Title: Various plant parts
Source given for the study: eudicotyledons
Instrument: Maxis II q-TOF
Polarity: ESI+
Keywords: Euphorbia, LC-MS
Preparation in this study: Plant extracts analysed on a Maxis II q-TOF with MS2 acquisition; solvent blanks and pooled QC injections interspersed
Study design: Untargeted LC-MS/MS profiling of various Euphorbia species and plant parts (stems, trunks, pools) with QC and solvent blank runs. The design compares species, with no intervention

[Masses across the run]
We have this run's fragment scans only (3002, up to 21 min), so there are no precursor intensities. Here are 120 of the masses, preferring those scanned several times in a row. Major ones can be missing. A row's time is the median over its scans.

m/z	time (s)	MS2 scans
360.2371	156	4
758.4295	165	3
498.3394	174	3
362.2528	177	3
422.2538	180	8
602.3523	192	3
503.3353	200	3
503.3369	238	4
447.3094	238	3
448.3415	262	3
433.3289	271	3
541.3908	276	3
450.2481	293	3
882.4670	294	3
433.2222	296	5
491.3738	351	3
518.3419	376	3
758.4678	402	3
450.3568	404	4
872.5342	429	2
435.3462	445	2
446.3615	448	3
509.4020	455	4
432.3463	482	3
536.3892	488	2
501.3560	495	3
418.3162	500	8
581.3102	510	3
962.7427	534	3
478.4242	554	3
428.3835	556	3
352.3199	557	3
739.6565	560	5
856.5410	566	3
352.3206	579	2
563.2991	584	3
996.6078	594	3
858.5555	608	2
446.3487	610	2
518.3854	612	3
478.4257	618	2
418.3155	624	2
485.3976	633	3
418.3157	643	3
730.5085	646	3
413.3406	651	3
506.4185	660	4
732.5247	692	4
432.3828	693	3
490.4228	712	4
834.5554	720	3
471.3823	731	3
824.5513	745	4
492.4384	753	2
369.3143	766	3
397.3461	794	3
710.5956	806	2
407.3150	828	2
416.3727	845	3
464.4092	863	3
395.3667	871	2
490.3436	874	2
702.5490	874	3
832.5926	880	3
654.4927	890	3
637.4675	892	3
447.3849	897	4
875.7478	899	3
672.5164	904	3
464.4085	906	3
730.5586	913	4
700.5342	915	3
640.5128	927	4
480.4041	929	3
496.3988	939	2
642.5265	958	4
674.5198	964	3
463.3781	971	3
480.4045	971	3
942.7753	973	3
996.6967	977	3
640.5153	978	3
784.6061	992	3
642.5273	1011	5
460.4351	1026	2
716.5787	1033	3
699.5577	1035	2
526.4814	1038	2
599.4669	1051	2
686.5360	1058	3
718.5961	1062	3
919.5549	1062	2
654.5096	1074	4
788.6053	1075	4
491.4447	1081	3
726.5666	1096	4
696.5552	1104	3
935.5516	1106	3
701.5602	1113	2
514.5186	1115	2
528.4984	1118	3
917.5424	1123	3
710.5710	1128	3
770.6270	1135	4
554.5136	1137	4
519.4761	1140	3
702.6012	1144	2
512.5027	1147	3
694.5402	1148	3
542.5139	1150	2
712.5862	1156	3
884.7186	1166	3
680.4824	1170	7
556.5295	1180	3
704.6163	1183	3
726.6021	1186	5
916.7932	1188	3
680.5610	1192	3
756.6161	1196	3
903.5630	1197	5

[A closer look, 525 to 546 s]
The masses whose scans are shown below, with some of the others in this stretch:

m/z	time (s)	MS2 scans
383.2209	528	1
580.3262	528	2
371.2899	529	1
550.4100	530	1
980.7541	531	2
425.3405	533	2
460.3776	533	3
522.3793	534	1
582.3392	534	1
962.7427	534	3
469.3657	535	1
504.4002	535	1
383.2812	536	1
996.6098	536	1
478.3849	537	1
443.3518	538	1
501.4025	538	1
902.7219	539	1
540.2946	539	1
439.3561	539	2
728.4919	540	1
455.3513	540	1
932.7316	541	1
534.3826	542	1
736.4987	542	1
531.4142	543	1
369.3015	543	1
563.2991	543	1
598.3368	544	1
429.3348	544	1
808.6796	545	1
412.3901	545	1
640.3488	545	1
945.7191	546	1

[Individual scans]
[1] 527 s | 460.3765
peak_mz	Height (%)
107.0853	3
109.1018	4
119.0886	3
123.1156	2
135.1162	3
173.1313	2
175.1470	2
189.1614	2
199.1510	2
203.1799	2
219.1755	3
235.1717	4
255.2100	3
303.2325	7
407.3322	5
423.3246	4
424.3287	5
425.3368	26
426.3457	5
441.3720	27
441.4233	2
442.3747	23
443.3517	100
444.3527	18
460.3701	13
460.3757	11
Likely formula C29H46O3 ([M+NH4]+, ion C29H50NO3+). This scan alone may not settle the call.
Peaks: 460.3757 C29H50NO3+ (precursor); 443.3517 C29H47O3+ (loss of NH3); 425.3368 C29H45O2+ (loss of H2O + NH3); 407.3322 C29H43O+ (loss of 2 H2O + NH3); 303.2325 C20H31O2+ (loss of C9H19NO)

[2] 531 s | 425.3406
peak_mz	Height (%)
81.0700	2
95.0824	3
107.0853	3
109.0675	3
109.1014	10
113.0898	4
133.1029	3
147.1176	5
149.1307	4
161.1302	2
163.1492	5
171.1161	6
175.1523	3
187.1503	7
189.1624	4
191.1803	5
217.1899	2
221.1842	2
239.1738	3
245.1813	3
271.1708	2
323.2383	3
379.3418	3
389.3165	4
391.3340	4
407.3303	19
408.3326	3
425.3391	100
Ion formula C29H45O2+; adduct and structure open.
Peaks: 425.3391 C29H45O2+ (precursor); 407.3303 C29H43O+ (loss of H2O); 389.3165 C29H41+ (loss of 2 H2O); 323.2383 C23H31O+ (loss of C6H14O); 271.1708 C18H23O2+ (loss of C11H22); 191.1803 C14H23+; 189.1624 C14H21+; 171.1161 C13H15+; 109.1014 C8H13+; 107.0853 C8H11+; 81.0700 C6H9+

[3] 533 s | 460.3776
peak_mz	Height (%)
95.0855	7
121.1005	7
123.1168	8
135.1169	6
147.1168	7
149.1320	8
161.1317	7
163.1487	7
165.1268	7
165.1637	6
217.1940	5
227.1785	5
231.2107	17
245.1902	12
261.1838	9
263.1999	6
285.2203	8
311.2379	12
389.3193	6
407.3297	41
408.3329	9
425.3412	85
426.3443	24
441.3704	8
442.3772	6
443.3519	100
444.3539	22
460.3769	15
Ion formula C29H50NO3+; adduct and structure open.
Peaks: 460.3769 C29H50NO3+ (precursor); 443.3519 C29H47O3+ (loss of NH3); 425.3412 C29H45O2+ (loss of H2O + NH3); 407.3297 C29H43O+ (loss of 2 H2O + NH3); 389.3193 C29H41+; 285.2203 C20H29O+ (loss of C9H21NO2); 263.1999 C17H27O2+ (loss of C12H23NO); 261.1838 C17H25O2+ (loss of C12H25NO); 245.1902 C17H25O+; 231.2107 C17H27+; 227.1785 C17H23+; 217.1940 C16H25+; 165.1637 C12H21+; 165.1268 C11H17O+; 95.0855 C7H11+

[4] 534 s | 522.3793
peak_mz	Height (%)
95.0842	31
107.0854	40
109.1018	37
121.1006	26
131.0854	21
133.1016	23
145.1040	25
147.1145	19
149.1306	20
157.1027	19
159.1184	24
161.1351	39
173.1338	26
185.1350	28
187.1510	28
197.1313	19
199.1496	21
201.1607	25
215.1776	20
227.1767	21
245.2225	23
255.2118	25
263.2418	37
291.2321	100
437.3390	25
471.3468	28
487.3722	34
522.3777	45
Tentative composition C30H52NO6+.
Peaks: 522.3777 C30H52NO6+ (precursor); 291.2321 C19H31O2+; 255.2118 C19H27+; 227.1767 C17H23+; 215.1776 C16H23+; 199.1496 C15H19+; 197.1313 C15H17+; 173.1338 C13H17+; 157.1027 C12H13+; 131.0854 C10H11+; 109.1018 C8H13+; 107.0854 C8H11+; 95.0842 C7H11+

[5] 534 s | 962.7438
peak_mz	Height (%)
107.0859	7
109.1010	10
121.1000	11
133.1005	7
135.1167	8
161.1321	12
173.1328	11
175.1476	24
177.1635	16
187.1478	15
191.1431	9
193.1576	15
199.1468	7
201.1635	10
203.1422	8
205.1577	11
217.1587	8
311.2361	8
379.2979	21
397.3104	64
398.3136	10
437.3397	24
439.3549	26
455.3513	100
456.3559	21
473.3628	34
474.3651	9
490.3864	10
By mass alone: 107.0859 C8H11+. No formula scored well. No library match.

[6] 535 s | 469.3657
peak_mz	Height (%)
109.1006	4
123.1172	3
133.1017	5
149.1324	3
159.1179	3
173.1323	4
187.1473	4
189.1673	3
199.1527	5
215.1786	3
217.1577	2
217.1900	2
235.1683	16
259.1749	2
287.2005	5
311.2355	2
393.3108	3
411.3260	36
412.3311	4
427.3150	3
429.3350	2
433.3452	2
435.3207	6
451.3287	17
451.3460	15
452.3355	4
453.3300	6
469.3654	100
Tentative composition C31H49O3+. This scan alone may not settle the call.
Peaks: 469.3654 C31H49O3+ (precursor); 453.3300 C30H45O3+ (loss of CH4); 435.3207 C30H43O2+; 433.3452 C31H45O+ (loss of 2 H2O); 429.3350 C28H45O3+ (loss of C3H4); 427.3150 C28H43O3+ (loss of C3H6); 411.3260 C28H43O2+ (loss of C3H6O); 393.3108 C28H41O+ (loss of C3H8O2); 311.2355 C22H31O+ (loss of C9H18O2); 287.2005 C19H27O2+ (loss of C12H22O); 235.1683 C15H23O2+; 217.1577 C15H21O+; 215.1786 C16H23+; 187.1473 C14H19+; 173.1323 C13H17+; 109.1006 C8H13+

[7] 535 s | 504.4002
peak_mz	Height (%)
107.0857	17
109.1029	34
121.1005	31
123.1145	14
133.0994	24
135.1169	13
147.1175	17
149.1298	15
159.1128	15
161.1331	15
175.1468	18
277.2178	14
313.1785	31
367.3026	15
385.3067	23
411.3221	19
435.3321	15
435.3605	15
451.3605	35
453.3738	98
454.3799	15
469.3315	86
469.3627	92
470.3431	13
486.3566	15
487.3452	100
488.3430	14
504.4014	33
Precursor loses H2O + NH3 to 469.3627. No formula scored well. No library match.

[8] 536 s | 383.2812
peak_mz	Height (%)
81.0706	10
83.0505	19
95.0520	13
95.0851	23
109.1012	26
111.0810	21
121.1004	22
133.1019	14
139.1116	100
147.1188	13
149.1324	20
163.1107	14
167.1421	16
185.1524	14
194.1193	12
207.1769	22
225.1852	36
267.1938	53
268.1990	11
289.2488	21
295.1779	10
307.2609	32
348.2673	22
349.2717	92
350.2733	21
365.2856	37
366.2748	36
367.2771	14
By mass alone: 81.0706 C6H9+. Candidate ion formulas, none certain: C22H39O5+, score 0.42. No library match.

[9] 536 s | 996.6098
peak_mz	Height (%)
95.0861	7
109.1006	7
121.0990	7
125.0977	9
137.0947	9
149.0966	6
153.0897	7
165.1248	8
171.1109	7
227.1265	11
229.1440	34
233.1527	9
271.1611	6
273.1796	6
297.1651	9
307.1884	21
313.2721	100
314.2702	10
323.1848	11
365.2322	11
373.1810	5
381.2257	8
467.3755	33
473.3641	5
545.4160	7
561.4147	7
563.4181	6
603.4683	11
By mass alone: 125.0977 C8H13O+, 95.0861 C7H11+. No formula scored well. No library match.

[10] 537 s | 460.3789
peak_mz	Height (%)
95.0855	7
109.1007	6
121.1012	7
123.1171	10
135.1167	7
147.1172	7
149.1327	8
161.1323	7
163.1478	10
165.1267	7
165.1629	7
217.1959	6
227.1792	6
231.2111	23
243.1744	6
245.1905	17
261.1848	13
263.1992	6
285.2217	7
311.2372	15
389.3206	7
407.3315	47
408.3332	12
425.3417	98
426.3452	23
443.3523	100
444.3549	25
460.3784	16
Ion formula C29H50NO3+; adduct and structure open.
Peaks: 460.3784 C29H50NO3+ (precursor); 443.3523 C29H47O3+ (loss of NH3); 425.3417 C29H45O2+ (loss of H2O + NH3); 407.3315 C29H43O+ (loss of 2 H2O + NH3); 389.3206 C29H41+; 285.2217 C20H29O+ (loss of C9H21NO2); 263.1992 C17H27O2+ (loss of C12H23NO); 261.1848 C17H25O2+ (loss of C12H25NO); 245.1905 C17H25O+; 243.1744 C17H23O+; 231.2111 C17H27+; 227.1792 C17H23+; 217.1959 C16H25+; 165.1629 C12H21+; 165.1267 C11H17O+; 109.1007 C8H13+; 95.0855 C7H11+

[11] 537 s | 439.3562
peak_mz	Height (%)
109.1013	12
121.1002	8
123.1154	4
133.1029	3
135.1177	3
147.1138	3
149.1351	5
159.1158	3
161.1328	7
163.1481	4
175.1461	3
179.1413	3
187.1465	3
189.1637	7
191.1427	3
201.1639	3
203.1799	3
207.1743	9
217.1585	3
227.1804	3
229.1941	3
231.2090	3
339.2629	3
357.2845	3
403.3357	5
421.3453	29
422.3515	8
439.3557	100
Ion formula C30H47O2+; adduct and structure open.
Peaks: 439.3557 C30H47O2+ (precursor); 421.3453 C30H45O+ (loss of H2O); 403.3357 C30H43+ (loss of 2 H2O); 231.2090 C17H27+; 229.1941 C17H25+; 227.1804 C17H23+; 217.1585 C15H21O+; 207.1743 C14H23O+; 203.1799 C15H23+; 201.1639 C15H21+; 191.1427 C13H19O+; 189.1637 C14H21+; 187.1465 C14H19+; 179.1413 C12H19O+; 109.1013 C8H13+

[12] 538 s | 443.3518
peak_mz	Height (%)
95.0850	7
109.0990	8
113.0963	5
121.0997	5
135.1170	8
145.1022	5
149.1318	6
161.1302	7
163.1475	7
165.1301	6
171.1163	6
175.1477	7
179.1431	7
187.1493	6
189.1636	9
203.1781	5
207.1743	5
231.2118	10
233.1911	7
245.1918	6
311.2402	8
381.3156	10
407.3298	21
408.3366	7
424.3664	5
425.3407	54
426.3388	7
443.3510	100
Ion formula C29H47O3+; adduct and structure open.
Peaks: 443.3510 C29H47O3+ (precursor); 425.3407 C29H45O2+ (loss of H2O); 407.3298 C29H43O+ (loss of 2 H2O); 381.3156 C27H41O+ (loss of C2H6O2); 245.1918 C17H25O+ (loss of C12H22O2); 233.1911 C16H25O+; 231.2118 C17H27+; 207.1743 C14H23O+; 203.1781 C15H23+; 189.1636 C14H21+; 187.1493 C14H19+; 179.1431 C12H19O+; 171.1163 C13H15+; 145.1022 C11H13+; 113.0963 C7H13O+; 95.0850 C7H11+

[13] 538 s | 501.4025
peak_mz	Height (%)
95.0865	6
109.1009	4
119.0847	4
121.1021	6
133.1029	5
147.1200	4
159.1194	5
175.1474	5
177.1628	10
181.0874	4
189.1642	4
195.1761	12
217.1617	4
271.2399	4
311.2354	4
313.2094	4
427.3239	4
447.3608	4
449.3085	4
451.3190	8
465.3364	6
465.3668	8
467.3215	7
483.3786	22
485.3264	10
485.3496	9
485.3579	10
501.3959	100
By mass alone: 95.0865 C7H11+. No formula scored well. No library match.

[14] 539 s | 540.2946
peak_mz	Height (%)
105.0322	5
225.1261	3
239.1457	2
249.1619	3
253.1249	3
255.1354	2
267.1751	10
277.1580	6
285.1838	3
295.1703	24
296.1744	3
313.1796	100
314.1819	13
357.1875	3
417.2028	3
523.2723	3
Tentative composition C31H42NO7+. Likely class: Prenol lipids.
Peaks: 313.1796 C20H25O3+; 295.1703 C20H23O2+; 277.1580 C20H21O+; 267.1751 C19H23O+; 105.0322 C7H5O+

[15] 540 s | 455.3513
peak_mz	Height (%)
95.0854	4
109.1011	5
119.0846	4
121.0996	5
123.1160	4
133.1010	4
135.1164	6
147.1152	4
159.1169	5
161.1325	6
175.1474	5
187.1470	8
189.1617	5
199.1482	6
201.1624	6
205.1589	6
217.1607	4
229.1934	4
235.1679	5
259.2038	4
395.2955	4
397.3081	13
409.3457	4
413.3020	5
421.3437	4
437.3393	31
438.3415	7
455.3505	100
Ion formula C30H47O3+; adduct and structure open.
Peaks: 455.3505 C30H47O3+ (precursor); 437.3393 C30H45O2+ (loss of H2O); 413.3020 C27H41O3+ (loss of C3H6); 409.3457 C29H45O+ (loss of CH2O2); 397.3081 C27H41O2+ (loss of C3H6O); 395.2955 C27H39O2+ (loss of C3H8O); 259.2038 C18H27O+ (loss of C12H20O2); 235.1679 C15H23O2+; 229.1934 C17H25+; 217.1607 C15H21O+; 205.1589 C14H21O+; 201.1624 C15H21+; 199.1482 C15H19+; 189.1617 C14H21+; 187.1470 C14H19+; 119.0846 C9H11+; 109.1011 C8H13+; 95.0854 C7H11+

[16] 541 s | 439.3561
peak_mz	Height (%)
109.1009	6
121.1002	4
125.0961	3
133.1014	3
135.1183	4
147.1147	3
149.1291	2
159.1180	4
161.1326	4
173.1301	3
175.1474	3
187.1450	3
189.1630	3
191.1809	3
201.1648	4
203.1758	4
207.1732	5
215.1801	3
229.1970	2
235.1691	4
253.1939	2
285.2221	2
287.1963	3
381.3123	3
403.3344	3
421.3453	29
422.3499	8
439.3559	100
Ion formula C30H47O2+; adduct and structure open.
Peaks: 439.3559 C30H47O2+ (precursor); 421.3453 C30H45O+ (loss of H2O); 403.3344 C30H43+ (loss of 2 H2O); 381.3123 C27H41O+ (loss of C3H6O); 285.2221 C20H29O+ (loss of C10H18O); 253.1939 C19H25+ (loss of C11H22O2); 235.1691 C15H23O2+; 229.1970 C17H25+; 215.1801 C16H23+; 207.1732 C14H23O+; 201.1648 C15H21+; 191.1809 C14H23+; 189.1630 C14H21+; 173.1301 C13H17+; 125.0961 C8H13O+; 109.1009 C8H13+

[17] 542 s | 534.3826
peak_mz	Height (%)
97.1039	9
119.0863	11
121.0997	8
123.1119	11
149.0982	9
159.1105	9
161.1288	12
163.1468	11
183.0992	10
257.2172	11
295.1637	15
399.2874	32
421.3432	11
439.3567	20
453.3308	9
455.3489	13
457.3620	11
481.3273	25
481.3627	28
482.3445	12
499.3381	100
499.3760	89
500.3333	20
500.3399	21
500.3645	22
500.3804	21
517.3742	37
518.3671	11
Tentative composition C31H52NO6+. This scan alone may not settle the call.
Peaks: 500.3333 C30H46NO5+; 499.3381 C31H47O5+ (loss of H2O + NH3); 482.3445 C27H48NO6+ (loss of C4H4); 481.3273 C31H45O4+ (loss of 2 H2O + NH3); 457.3620 C30H49O3+ (loss of CH3NO3); 455.3489 C30H47O3+ (loss of CH5NO3); 453.3308 C30H45O3+; 439.3567 C30H47O2+ (loss of CH5NO4); 421.3432 C30H45O+; 399.2874 C26H39O3+ (loss of C5H13NO3); 183.0992 C10H15O3+; 119.0863 C9H11+

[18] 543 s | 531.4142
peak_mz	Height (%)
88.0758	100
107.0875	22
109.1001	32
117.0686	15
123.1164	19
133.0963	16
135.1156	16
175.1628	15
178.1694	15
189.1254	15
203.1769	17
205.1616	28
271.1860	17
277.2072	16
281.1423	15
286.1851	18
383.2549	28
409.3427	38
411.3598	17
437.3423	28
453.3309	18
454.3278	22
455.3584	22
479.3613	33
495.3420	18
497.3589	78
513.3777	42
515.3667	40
Tentative composition C32H55N2O4+. This ion alone may not settle the call.
Peaks: 479.3613 C31H47N2O2+; 455.3584 C29H47N2O2+ (loss of C3H8O2); 454.3278 C29H44NO3+; 453.3309 C30H45O3+; 437.3423 C30H45O2+; 189.1254 C13H17O+; 117.0686 C9H9+; 109.1001 C8H13+; 88.0758 C4H10NO+

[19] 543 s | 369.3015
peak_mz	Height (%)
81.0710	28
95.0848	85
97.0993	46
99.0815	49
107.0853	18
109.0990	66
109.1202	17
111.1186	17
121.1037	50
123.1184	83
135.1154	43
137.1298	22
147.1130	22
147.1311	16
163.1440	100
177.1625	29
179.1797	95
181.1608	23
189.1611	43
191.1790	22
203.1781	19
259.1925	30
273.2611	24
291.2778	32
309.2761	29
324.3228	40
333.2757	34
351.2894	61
Tentative composition C22H41O4+.
Peaks: 351.2894 C22H39O3+ (loss of H2O); 333.2757 C22H37O2+ (loss of 2 H2O); 309.2761 C20H37O2+ (loss of C2H4O2); 259.1925 C14H27O4+ (loss of C8H14); 191.1790 C14H23+ (loss of C8H18O4); 189.1611 C14H21+; 179.1797 C13H23+ (loss of C9H18O4); 177.1625 C13H21+ (loss of C9H20O4); 107.0853 C8H11+; 99.0815 C6H11O+; 97.0993 C7H13+; 95.0848 C7H11+; 81.0710 C6H9+

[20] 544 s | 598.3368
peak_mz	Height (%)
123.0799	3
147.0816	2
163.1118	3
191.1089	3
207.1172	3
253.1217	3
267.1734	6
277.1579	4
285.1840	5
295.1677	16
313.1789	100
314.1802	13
Tentative composition C34H48NO8+.
Peaks: 313.1789 C20H25O3+; 295.1677 C20H23O2+; 285.1840 C19H25O2+; 267.1734 C19H23O+

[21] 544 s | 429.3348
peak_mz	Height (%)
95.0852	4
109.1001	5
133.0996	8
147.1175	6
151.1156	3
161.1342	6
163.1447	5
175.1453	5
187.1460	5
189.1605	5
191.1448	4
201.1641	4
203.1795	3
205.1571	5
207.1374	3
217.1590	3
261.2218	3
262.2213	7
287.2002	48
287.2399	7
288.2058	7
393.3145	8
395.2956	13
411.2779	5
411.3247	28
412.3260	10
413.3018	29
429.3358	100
Ion formula C28H45O3+; adduct and structure open.
Peaks: 429.3358 C28H45O3+ (precursor); 413.3018 C27H41O3+ (loss of CH4); 411.3247 C28H43O2+ (loss of H2O); 395.2956 C27H39O2+; 393.3145 C28H41O+ (loss of 2 H2O); 287.2002 C19H27O2+ (loss of C9H18O); 261.2218 C18H29O+ (loss of C10H16O2); 217.1590 C15H21O+; 207.1374 C13H19O2+; 205.1571 C14H21O+; 203.1795 C15H23+; 201.1641 C15H21+; 191.1448 C13H19O+; 187.1460 C14H19+; 109.1001 C8H13+; 95.0852 C7H11+

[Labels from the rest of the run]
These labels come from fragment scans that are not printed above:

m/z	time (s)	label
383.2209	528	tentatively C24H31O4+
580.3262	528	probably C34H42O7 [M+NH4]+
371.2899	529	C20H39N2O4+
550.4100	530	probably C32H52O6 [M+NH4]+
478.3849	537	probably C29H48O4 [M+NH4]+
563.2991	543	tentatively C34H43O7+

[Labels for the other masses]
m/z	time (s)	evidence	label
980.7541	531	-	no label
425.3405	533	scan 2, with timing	probably [M+H-2H2O]+ of the molecule that gives 478.3849 (C29H48O4)
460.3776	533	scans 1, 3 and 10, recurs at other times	probably C29H46O3 [M+NH4]+ (perhaps background, or a peak's tail)
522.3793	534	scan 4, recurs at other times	tentatively C30H52NO6+ (perhaps background, or a peak's tail)
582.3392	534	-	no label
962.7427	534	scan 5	no label
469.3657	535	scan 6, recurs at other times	tentatively C31H49O3+ (perhaps background, or a peak's tail)
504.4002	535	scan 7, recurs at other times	no label (perhaps background, or a peak's tail)
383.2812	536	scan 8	no label
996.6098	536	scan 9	no label
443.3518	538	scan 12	C29H47O3+
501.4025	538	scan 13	no label
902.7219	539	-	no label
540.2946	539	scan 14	tentatively C31H42NO7+
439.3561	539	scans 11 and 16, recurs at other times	C30H47O2+ (perhaps background, or a peak's tail)
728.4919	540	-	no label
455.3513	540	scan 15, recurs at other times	C30H47O3+ (perhaps background, or a peak's tail)
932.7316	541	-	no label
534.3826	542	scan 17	tentatively C31H52NO6+
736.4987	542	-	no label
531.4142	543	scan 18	tentatively C32H55N2O4+
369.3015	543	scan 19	tentatively C22H41O4+
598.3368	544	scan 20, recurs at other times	tentatively C34H48NO8+ (perhaps background, or a peak's tail)
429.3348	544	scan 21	C28H45O3+
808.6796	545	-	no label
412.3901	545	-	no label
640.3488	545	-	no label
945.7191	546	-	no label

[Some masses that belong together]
- At 537 s, 2 masses probably come from one molecule, C29H48O4: 478.3849 [M+NH4]+ and 425.3405 [M+H-2H2O]+.